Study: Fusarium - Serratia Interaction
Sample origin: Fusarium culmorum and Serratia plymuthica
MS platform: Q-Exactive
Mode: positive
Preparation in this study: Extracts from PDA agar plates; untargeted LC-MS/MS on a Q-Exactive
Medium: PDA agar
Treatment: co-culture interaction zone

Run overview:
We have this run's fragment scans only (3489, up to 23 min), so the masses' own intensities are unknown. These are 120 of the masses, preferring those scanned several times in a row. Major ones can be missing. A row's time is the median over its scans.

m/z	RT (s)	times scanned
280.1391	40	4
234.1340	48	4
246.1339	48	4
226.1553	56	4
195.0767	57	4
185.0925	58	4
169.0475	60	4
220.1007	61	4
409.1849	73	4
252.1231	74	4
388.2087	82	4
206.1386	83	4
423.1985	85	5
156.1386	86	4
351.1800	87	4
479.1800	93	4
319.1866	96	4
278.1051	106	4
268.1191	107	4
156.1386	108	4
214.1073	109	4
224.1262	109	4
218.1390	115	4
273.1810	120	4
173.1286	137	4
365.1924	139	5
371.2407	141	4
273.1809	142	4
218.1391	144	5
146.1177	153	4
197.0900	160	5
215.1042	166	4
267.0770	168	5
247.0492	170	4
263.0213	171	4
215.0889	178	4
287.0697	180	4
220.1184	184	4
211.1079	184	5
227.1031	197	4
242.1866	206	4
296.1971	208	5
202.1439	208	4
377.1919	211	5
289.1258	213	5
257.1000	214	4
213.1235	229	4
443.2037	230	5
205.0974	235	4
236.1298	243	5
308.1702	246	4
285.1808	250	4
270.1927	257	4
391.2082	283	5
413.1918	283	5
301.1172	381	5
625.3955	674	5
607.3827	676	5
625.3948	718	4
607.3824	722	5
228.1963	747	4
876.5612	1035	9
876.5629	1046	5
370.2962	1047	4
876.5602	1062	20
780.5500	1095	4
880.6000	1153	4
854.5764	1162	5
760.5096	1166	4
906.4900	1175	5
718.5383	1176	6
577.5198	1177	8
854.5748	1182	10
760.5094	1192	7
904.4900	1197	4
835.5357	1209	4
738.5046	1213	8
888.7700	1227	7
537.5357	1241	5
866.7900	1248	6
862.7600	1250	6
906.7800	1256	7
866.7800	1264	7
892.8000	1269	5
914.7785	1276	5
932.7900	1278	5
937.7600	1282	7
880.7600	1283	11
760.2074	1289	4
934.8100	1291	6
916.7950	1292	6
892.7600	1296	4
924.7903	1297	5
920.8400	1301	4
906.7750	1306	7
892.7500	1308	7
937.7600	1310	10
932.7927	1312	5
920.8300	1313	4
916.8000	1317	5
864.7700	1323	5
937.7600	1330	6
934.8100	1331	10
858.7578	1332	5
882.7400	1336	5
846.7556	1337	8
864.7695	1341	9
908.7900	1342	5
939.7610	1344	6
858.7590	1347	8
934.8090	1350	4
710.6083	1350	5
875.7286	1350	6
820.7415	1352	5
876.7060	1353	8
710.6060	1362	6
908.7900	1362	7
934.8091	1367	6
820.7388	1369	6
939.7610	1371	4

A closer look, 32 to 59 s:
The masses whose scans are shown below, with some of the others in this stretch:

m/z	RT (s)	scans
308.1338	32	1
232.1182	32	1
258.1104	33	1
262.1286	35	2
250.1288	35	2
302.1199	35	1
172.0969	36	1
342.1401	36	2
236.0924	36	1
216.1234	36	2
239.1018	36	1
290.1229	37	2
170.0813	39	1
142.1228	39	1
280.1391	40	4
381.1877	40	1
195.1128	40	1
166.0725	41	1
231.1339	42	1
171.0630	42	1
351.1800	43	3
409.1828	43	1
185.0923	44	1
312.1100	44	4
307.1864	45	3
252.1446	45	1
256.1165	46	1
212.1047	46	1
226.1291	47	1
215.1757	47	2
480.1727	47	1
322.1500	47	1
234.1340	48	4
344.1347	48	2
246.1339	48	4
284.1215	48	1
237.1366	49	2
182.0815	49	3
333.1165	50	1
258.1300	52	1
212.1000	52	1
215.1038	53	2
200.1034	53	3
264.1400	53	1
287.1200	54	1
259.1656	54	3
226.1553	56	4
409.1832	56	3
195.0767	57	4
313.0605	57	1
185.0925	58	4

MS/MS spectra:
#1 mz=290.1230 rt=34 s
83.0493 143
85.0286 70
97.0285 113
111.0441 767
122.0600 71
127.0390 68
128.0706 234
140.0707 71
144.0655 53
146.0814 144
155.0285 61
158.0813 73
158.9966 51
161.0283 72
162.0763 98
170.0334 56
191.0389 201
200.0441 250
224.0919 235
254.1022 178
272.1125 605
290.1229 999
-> Ion formula C12H20NO7+; adduct and structure open.
Assigned peaks:
83.0493 = C5H7O+
85.0286 = C4H5O2+
97.0285 = C5H5O2+
111.0441 = C6H7O2+
122.0600 = C7H8NO+
127.0390 = C6H7O3+
128.0706 = C6H10NO2+
140.0707 = C7H10NO2+
144.0655 = C6H10NO3+
146.0814 = C6H12NO3+
158.0813 = C7H12NO3+
162.0763 = C6H12NO4+
224.0919 = C11H14NO4+
254.1022 = C12H16NO5+
272.1125 = C12H18NO6+
290.1229 = C12H20NO7+ (precursor)

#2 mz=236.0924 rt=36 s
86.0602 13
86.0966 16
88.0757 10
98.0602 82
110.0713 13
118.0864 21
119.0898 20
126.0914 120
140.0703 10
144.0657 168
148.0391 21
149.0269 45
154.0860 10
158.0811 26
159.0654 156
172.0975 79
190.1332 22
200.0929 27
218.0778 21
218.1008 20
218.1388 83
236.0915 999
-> Ion formula probably C12H14NO4+.
Assigned peaks:
86.0602 = C4H8NO+
88.0757 = C4H10NO+
98.0602 = C5H8NO+
140.0703 = C7H10NO2+
144.0657 = C6H10NO3+
148.0391 = C8H6NO2+
154.0860 = C8H12NO2+
159.0654 = C7H11O4+
236.0915 = C12H14NO4+ (precursor)

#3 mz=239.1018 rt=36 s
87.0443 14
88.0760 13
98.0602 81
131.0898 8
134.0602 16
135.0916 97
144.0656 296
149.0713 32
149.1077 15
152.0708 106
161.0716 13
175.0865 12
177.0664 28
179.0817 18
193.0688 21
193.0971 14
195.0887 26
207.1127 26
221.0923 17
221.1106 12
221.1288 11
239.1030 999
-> Likely formula C11H14N2O4 ([M+H]+, ion C11H15N2O4+).
Assigned peaks:
87.0443 = C4H7O2+
88.0760 = C4H10NO+
98.0602 = C5H8NO+
134.0602 = C8H8NO+
135.0916 = C8H11N2+
144.0656 = C6H10NO3+
149.0713 = C8H9N2O+
149.1077 = C9H13N2+
152.0708 = C8H10NO2+
161.0716 = C9H9N2O+
175.0865 = C10H11N2O+
177.0664 = C9H9N2O2+
179.0817 = C9H11N2O2+
193.0971 = C10H13N2O2+
221.0923 = C11H13N2O3+
239.1030 = C11H15N2O4+ (precursor)

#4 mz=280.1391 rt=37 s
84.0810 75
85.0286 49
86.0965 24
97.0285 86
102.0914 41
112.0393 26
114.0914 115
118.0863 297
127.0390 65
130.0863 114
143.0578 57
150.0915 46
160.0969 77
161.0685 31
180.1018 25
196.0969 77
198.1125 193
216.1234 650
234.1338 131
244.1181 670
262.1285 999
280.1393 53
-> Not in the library, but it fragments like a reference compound (CC(C)CC(NC(C=O)C(O)C(O)C(O)CO)C(=O)O) offset by -14.0157 = -CH2. Likely C11H21NO7, observed as [M+H]+. Reads as one CH2 fewer (demethylated form or lower homolog). The link is tentative.
Assigned peaks:
85.0286 = C4H5O2+
86.0965 = C5H12N+
97.0285 = C5H5O2+
114.0914 = C6H12NO+
118.0863 = C5H12NO2+
127.0390 = C6H7O3+
150.0915 = C9H12NO+
160.0969 = C7H14NO3+
180.1018 = C10H14NO2+
196.0969 = C10H14NO3+
198.1125 = C10H16NO3+
216.1234 = C10H18NO4+
234.1338 = C10H20NO5+
244.1181 = C11H18NO5+
262.1285 = C11H20NO6+
280.1393 = C11H22NO7+ (precursor)

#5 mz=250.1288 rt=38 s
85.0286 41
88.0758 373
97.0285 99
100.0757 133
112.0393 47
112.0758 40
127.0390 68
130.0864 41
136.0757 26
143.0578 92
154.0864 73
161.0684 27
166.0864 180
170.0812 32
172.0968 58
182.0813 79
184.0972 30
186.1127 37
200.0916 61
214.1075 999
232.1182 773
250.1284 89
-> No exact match. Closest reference: a known compound, CC(O)CNC(C=O)C(O)C(O)C(O)CO ([M+H]+ 238.1285), shifted by +12.0000 (+C). Formula C10H19NO6, [M+H]+. The scaffold is a hypothesis.
Assigned peaks:
85.0286 = C4H5O2+
88.0758 = C4H10NO+
97.0285 = C5H5O2+
100.0757 = C5H10NO+
112.0758 = C6H10NO+
127.0390 = C6H7O3+
130.0864 = C6H12NO2+
136.0757 = C8H10NO+
154.0864 = C8H12NO2+
166.0864 = C9H12NO2+
172.0968 = C8H14NO3+
184.0972 = C9H14NO3+
186.1127 = C9H16NO3+
214.1075 = C10H16NO4+
232.1182 = C10H18NO5+
250.1284 = C10H20NO6+ (precursor)

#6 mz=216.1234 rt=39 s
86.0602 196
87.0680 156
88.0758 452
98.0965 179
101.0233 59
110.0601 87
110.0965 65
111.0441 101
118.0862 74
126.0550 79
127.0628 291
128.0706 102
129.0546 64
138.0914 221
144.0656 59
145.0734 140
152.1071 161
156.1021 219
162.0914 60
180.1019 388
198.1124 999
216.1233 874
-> Ion formula C10H18NO4+; adduct and structure open.
Assigned peaks:
86.0602 = C4H8NO+
88.0758 = C4H10NO+
98.0965 = C6H12N+
101.0233 = C4H5O3+
110.0601 = C6H8NO+
110.0965 = C7H12N+
111.0441 = C6H7O2+
118.0862 = C5H12NO2+
126.0550 = C6H8NO2+
128.0706 = C6H10NO2+
129.0546 = C6H9O3+
138.0914 = C8H12NO+
144.0656 = C6H10NO3+
152.1071 = C9H14NO+
156.1021 = C8H14NO2+
162.0914 = C10H12NO+
180.1019 = C10H14NO2+
198.1124 = C10H16NO3+
216.1233 = C10H18NO4+ (precursor)

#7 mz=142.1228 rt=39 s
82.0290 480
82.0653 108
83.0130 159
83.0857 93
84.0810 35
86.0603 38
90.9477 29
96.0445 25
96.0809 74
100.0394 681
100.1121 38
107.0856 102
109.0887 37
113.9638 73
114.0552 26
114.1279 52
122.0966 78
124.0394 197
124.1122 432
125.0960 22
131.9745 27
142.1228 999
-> Ion formula C8H16NO+; adduct and structure open.

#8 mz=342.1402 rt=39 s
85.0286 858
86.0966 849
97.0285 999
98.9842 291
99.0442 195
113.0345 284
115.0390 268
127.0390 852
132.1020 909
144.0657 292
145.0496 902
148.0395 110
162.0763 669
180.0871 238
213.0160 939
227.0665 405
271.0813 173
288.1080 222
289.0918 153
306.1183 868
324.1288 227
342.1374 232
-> Ion formula C12H24NO10+; adduct and structure open.
Assigned peaks:
85.0286 = C4H5O2+
97.0285 = C5H5O2+
99.0442 = C5H7O2+
115.0390 = C5H7O3+
127.0390 = C6H7O3+
145.0496 = C6H9O4+
162.0763 = C6H12NO4+
180.0871 = C6H14NO5+
271.0813 = C12H15O7+
288.1080 = C12H18NO7+
289.0918 = C12H17O8+
306.1183 = C12H20NO8+
324.1288 = C12H22NO9+
342.1374 = C12H24NO10+ (precursor)

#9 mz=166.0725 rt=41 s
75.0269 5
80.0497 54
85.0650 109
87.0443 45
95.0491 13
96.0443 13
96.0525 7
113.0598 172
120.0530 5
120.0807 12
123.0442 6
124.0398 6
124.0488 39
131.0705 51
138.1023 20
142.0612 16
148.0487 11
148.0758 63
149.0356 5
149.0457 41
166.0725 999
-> Ion formula probably C6H8N5O+. This scan alone may not settle the call.

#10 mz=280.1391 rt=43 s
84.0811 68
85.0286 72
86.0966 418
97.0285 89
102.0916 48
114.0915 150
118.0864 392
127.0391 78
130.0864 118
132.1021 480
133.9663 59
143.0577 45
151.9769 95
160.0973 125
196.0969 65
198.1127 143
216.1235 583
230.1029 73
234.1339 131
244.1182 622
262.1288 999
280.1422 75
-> Level 3: related to the [M+H]+ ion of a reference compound, CC(C)(C)C(N)C(=O)OCC(=O)C(O)C(O)C(O)CO, with -CH2 (-14.0157 Da). Ion C11H22NO7+, neutral C11H21NO7. The formula is firmer than the structure.
Assigned peaks:
84.0811 = C5H10N+
85.0286 = C4H5O2+
86.0966 = C5H12N+
97.0285 = C5H5O2+
102.0916 = C5H12NO+
114.0915 = C6H12NO+
118.0864 = C5H12NO2+
130.0864 = C6H12NO2+
132.1021 = C6H14NO2+
196.0969 = C10H14NO3+
198.1127 = C10H16NO3+
216.1235 = C10H18NO4+
234.1339 = C10H20NO5+
244.1182 = C11H18NO5+
262.1288 = C11H20NO6+
280.1422 = C11H22NO7+ (precursor)

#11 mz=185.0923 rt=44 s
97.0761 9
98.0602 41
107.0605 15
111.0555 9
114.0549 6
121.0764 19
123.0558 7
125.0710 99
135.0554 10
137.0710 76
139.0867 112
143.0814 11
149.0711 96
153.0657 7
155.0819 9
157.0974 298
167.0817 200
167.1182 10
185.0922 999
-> Ion formula C8H13N2O3+; adduct and structure open.
Assigned peaks:
98.0602 = C5H8NO+
107.0605 = C6H7N2+
121.0764 = C7H9N2+
125.0710 = C6H9N2O+
137.0710 = C7H9N2O+
139.0867 = C7H11N2O+
149.0711 = C8H9N2O+
157.0974 = C7H13N2O2+
167.0817 = C8H11N2O2+
185.0922 = C8H13N2O3+ (precursor)

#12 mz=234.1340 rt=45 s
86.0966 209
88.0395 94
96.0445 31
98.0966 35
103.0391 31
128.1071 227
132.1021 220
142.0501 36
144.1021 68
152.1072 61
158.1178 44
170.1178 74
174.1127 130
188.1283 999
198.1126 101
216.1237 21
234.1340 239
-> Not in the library, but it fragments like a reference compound (CC(C)CC(NCC(O)C(O)CO)C(=O)O) offset by -2.0157 = -H2. Ion C10H20NO5+, neutral C10H19NO5. Treat the relationship as a lead only.
Assigned peaks:
86.0966 = C5H12N+
88.0395 = C3H6NO2+
98.0966 = C6H12N+
132.1021 = C6H14NO2+
144.1021 = C7H14NO2+
152.1072 = C9H14NO+
170.1178 = C9H16NO2+
188.1283 = C9H18NO3+
198.1126 = C10H16NO3+
216.1237 = C10H18NO4+
234.1340 = C10H20NO5+ (precursor)

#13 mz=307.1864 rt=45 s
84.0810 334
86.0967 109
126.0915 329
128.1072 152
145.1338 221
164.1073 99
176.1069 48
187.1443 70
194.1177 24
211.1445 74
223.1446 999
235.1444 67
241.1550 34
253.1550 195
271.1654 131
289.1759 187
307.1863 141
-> Likely formula C13H26N2O6 ([M+H]+, ion C13H27N2O6+). Likely class: Organooxygen compounds.
Assigned peaks:
84.0810 = C5H10N+
86.0967 = C5H12N+
126.0915 = C7H12NO+
128.1072 = C7H14NO+
145.1338 = C7H17N2O+
164.1073 = C10H14NO+
176.1069 = C11H14NO+
187.1443 = C9H19N2O2+
211.1445 = C11H19N2O2+
223.1446 = C12H19N2O2+
235.1444 = C13H19N2O2+
253.1550 = C13H21N2O3+
271.1654 = C13H23N2O4+
289.1759 = C13H25N2O5+
307.1863 = C13H27N2O6+ (precursor)
Structure candidates for C13H26N2O6 [M+H]+, most likely first:
CC(=O)NCCCCCNCC(=O)C(O)C(O)C(O)CO (in silico), p=18%
CC(=O)NCCCCCNCC1(O)OC(CO)C(O)C1O (in silico), p=3%
other, p=79%

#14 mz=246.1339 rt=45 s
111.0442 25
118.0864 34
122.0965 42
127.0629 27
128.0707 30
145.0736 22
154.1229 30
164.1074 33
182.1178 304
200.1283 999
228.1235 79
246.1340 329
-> Likely formula C11H19NO5 ([M+H]+, ion C11H20NO5+). Likely class: Carboxylic acids and derivatives.
Assigned peaks:
122.0965 = C8H12N+
182.1178 = C10H16NO2+
200.1283 = C10H18NO3+
228.1235 = C11H18NO4+
246.1340 = C11H20NO5+ (precursor)

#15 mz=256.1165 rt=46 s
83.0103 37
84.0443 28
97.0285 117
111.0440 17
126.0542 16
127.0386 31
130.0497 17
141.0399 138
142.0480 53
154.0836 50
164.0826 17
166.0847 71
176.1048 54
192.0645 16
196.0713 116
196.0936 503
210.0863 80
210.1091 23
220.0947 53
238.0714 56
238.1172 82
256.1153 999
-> [M+Na]+ of C10H19NO5; a weak lead is CC(C)CC(NC(C(=O)O)C(C)O)C(=O)O or something close to it. Likely class: Carboxylic acids and derivatives.
Assigned peaks:
83.0103 = C2H4NaO2+
84.0443 = C4H6NO+
97.0285 = C5H5O2+
127.0386 = C6H7O3+
142.0480 = C4H9NNaO3+
154.0836 = C6H13NNaO2+
166.0847 = C7H13NNaO2+
176.1048 = C9H15NNaO+
196.0936 = C8H15NNaO3+
210.1091 = C9H17NNaO3+
256.1153 = C10H19NNaO5+ (precursor)

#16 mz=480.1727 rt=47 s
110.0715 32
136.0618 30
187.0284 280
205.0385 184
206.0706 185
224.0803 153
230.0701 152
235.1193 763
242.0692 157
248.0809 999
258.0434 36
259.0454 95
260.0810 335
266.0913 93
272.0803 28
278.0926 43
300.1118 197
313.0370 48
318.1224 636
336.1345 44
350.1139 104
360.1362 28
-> Precursor loses C6H10O5 to 318.1224, C6H12O6 to 300.1118.

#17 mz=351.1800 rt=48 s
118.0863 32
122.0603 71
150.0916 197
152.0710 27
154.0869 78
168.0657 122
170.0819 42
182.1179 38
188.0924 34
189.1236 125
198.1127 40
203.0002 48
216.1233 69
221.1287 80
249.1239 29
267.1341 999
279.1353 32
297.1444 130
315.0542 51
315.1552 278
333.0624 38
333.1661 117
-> Likely formula C14H26N2O8 ([M+H]+, ion C14H27N2O8+).
Assigned peaks:
122.0603 = C7H8NO+
150.0916 = C9H12NO+
154.0869 = C8H12NO2+
168.0657 = C8H10NO3+
170.0819 = C8H12NO3+
189.1236 = C8H17N2O3+
216.1233 = C10H18NO4+
221.1287 = C12H17N2O2+
267.1341 = C13H19N2O4+
297.1444 = C14H21N2O5+
315.1552 = C14H23N2O6+
333.1661 = C14H25N2O7+

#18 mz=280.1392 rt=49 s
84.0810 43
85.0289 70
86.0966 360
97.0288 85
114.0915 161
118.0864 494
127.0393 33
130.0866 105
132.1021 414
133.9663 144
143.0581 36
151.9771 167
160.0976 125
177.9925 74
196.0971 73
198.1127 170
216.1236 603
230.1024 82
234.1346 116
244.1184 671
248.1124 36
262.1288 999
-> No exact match. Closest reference: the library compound, CC(C)(C)C(N)C(=O)OCC(=O)C(O)C(O)C(O)CO ([M+H]+ 294.1547), shifted by -14.0157 (-CH2). Formula C11H21NO7, [M+H]+. Treat the relationship as a lead only.
Assigned peaks:
84.0810 = C5H10N+
85.0289 = C4H5O2+
86.0966 = C5H12N+
97.0288 = C5H5O2+
114.0915 = C6H12NO+
118.0864 = C5H12NO2+
130.0866 = C6H12NO2+
132.1021 = C6H14NO2+
196.0971 = C10H14NO3+
198.1127 = C10H16NO3+
216.1236 = C10H18NO4+
234.1346 = C10H20NO5+
244.1184 = C11H18NO5+
262.1288 = C11H20NO6+

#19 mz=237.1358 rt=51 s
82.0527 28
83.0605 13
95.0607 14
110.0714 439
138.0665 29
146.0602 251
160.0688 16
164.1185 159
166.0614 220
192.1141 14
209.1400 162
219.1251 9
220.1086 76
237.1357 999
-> Ion formula C11H17N4O2+; adduct and structure open. Likely class: Carboxylic acids and derivatives.
Assigned peaks:
110.0714 = C5H8N3+
138.0665 = C6H8N3O+
146.0602 = C9H8NO+
164.1185 = C9H14N3+
166.0614 = C7H8N3O2+
209.1400 = C10H17N4O+
220.1086 = C11H14N3O2+
237.1357 = C11H17N4O2+ (precursor)

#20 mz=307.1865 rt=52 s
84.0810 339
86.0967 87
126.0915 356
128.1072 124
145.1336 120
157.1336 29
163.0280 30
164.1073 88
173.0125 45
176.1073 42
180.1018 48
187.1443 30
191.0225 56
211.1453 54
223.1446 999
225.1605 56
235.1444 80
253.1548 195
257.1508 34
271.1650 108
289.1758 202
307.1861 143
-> Likely formula C13H26N2O6 ([M+H]+, ion C13H27N2O6+). Likely class: Organooxygen compounds.
Assigned peaks:
84.0810 = C5H10N+
86.0967 = C5H12N+
126.0915 = C7H12NO+
128.1072 = C7H14NO+
145.1336 = C7H17N2O+
164.1073 = C10H14NO+
176.1073 = C11H14NO+
180.1018 = C10H14NO2+
211.1453 = C11H19N2O2+
223.1446 = C12H19N2O2+
225.1605 = C12H21N2O2+
235.1444 = C13H19N2O2+
253.1548 = C13H21N2O3+
271.1650 = C13H23N2O4+
289.1758 = C13H25N2O5+
307.1861 = C13H27N2O6+ (precursor)
Structure candidates for C13H26N2O6 [M+H]+, most likely first:
CC(=O)NCCCCCNCC(=O)C(O)C(O)C(O)CO (in silico), p=18%
CC(=O)NCCCCCNCC1(O)OC(CO)C(O)C1O (in silico), p=3%
other, p=79%

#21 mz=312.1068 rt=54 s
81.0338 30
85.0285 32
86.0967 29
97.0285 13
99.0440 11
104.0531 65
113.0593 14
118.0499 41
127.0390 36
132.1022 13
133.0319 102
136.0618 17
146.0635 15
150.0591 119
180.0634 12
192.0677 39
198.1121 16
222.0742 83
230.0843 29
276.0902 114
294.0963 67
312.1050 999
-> Precursor loses H2O to 294.0963, C5H8O4 to 180.0634. Low-mass fragments fit 118.0499 C4H8NO3+, 86.0967 C5H12N+, 85.0285 C4H5O2+.

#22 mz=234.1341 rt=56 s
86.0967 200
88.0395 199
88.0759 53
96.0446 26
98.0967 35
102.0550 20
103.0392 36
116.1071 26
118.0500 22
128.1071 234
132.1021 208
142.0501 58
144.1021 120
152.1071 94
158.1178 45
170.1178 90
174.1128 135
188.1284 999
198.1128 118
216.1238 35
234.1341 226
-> Comes out with scan 15, and the two masses fit one molecule, C10H19NO5, as [M+Na]+ there and [M+H]+ here. The ion is then C10H20NO5+.
Assigned peaks:
86.0967 = C5H12N+
88.0395 = C3H6NO2+
88.0759 = C4H10NO+
128.1071 = C7H14NO+
132.1021 = C6H14NO2+
144.1021 = C7H14NO2+
152.1071 = C9H14NO+
158.1178 = C8H16NO2+
170.1178 = C9H16NO2+
174.1128 = C8H16NO3+
188.1284 = C9H18NO3+
198.1128 = C10H16NO3+
234.1341 = C10H20NO5+ (precursor)
Structure candidates for C10H19NO5 [M+H]+, most likely first:
CC(C)CC(NCC(O)CC(=O)O)C(=O)O (in silico), p=16%
CC(C)CC(NCCC(O)C(=O)O)C(=O)O, p=11%
other, p=73%

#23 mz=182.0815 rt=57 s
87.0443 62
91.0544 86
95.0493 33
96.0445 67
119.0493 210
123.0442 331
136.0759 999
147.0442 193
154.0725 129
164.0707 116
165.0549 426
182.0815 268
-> [M+H]+ of Tyrosine (C9H11NO3); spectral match. c1cc(CC(N)C(=O)O)ccc1O.
Assigned peaks:
91.0544 = C7H7+
95.0493 = C6H7O+
119.0493 = C8H7O+
123.0442 = C7H7O2+
136.0759 = C8H10NO+
147.0442 = C9H7O2+
165.0549 = C9H9O3+
182.0815 = C9H12NO3+ (precursor)

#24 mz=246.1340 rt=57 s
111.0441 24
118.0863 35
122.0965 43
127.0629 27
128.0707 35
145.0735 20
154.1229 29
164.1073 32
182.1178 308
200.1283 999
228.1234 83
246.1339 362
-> Ion formula C11H20NO5+; adduct and structure open. Likely class: Carboxylic acids and derivatives.
Assigned peaks:
122.0965 = C8H12N+
182.1178 = C10H16NO2+
200.1283 = C10H18NO3+
228.1234 = C11H18NO4+
246.1339 = C11H20NO5+ (precursor)

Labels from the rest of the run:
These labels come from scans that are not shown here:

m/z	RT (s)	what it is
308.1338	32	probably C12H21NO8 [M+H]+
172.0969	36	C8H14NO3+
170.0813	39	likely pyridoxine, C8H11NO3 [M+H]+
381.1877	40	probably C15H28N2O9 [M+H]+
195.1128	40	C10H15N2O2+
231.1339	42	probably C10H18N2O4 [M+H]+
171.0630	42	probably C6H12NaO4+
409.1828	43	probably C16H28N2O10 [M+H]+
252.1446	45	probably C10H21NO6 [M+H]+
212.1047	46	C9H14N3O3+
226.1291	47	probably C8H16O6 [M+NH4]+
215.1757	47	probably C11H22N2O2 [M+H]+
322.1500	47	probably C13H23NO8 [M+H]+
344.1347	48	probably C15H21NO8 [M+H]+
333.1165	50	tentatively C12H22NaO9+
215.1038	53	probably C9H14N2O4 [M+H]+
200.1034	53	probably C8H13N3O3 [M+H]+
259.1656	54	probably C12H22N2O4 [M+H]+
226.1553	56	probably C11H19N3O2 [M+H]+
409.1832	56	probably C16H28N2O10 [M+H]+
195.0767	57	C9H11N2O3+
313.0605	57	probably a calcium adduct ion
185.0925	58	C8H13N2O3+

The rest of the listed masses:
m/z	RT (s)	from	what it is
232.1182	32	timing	probably [M+H-H2O]+ of the molecule that gives 250.1288 (C10H19NO6)
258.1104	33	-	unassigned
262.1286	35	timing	probably [M+H-H2O]+ of the molecule that gives 280.1391 (C11H21NO7)
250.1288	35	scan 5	probably C10H19NO6 [M+H]+
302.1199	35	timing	probably [M+Na]+ of the molecule that gives 280.1391 (C11H21NO7)
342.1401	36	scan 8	C12H24NO10+
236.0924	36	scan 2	tentatively C12H14NO4+
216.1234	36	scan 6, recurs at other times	C10H18NO4+ (perhaps background, or a peak's tail)
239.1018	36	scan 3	probably C11H14N2O4 [M+H]+
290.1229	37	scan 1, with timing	probably [M+H-H2O]+ of the molecule that gives 308.1338 (C12H21NO8)
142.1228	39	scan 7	probably C8H16NO+
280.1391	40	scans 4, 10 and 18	probably C11H21NO7 [M+H]+
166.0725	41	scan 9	tentatively C6H8N5O+
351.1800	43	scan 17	probably C14H26N2O8 [M+H]+
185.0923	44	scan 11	C8H13N2O3+
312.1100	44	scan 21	unassigned
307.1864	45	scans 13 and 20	probably C13H26N2O6 [M+H]+
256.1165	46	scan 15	tentatively CC(C)CC(NC(C(=O)O)C(C)O)C(=O)O or an isomer, C10H19NO5 [M+Na]+
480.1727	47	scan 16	unassigned
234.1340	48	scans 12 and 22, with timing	probably [M+H]+ of the molecule that gives 256.1165 (tentatively CC(C)CC(NC(C(=O)O)C(C)O)C(=O)O or an isomer)
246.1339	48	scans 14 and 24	probably C11H19NO5 [M+H]+
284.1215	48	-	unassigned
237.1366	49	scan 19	C11H17N4O2+
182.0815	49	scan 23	putatively Tyrosine, C9H11NO3 [M+H]+
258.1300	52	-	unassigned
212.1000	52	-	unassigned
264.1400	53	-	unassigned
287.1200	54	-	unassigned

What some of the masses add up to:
- At 32 s, 2 masses probably come from one molecule, C12H21NO8: 308.1338 [M+H]+ and 290.1229 [M+H-H2O]+.
- At 35 s, 2 masses probably come from one molecule, C10H19NO6: 250.1288 [M+H]+ and 232.1182 [M+H-H2O]+.
- At 40 s, 3 masses probably come from one molecule, C11H21NO7: 280.1391 [M+H]+, 302.1199 [M+Na]+ and 262.1286 [M+H-H2O]+.
- At 46 s, 2 masses probably come from one molecule, tentatively CC(C)CC(NC(C(=O)O)C(C)O)C(=O)O or an isomer (C10H19NO5): 256.1165 [M+Na]+ and 234.1340 [M+H]+.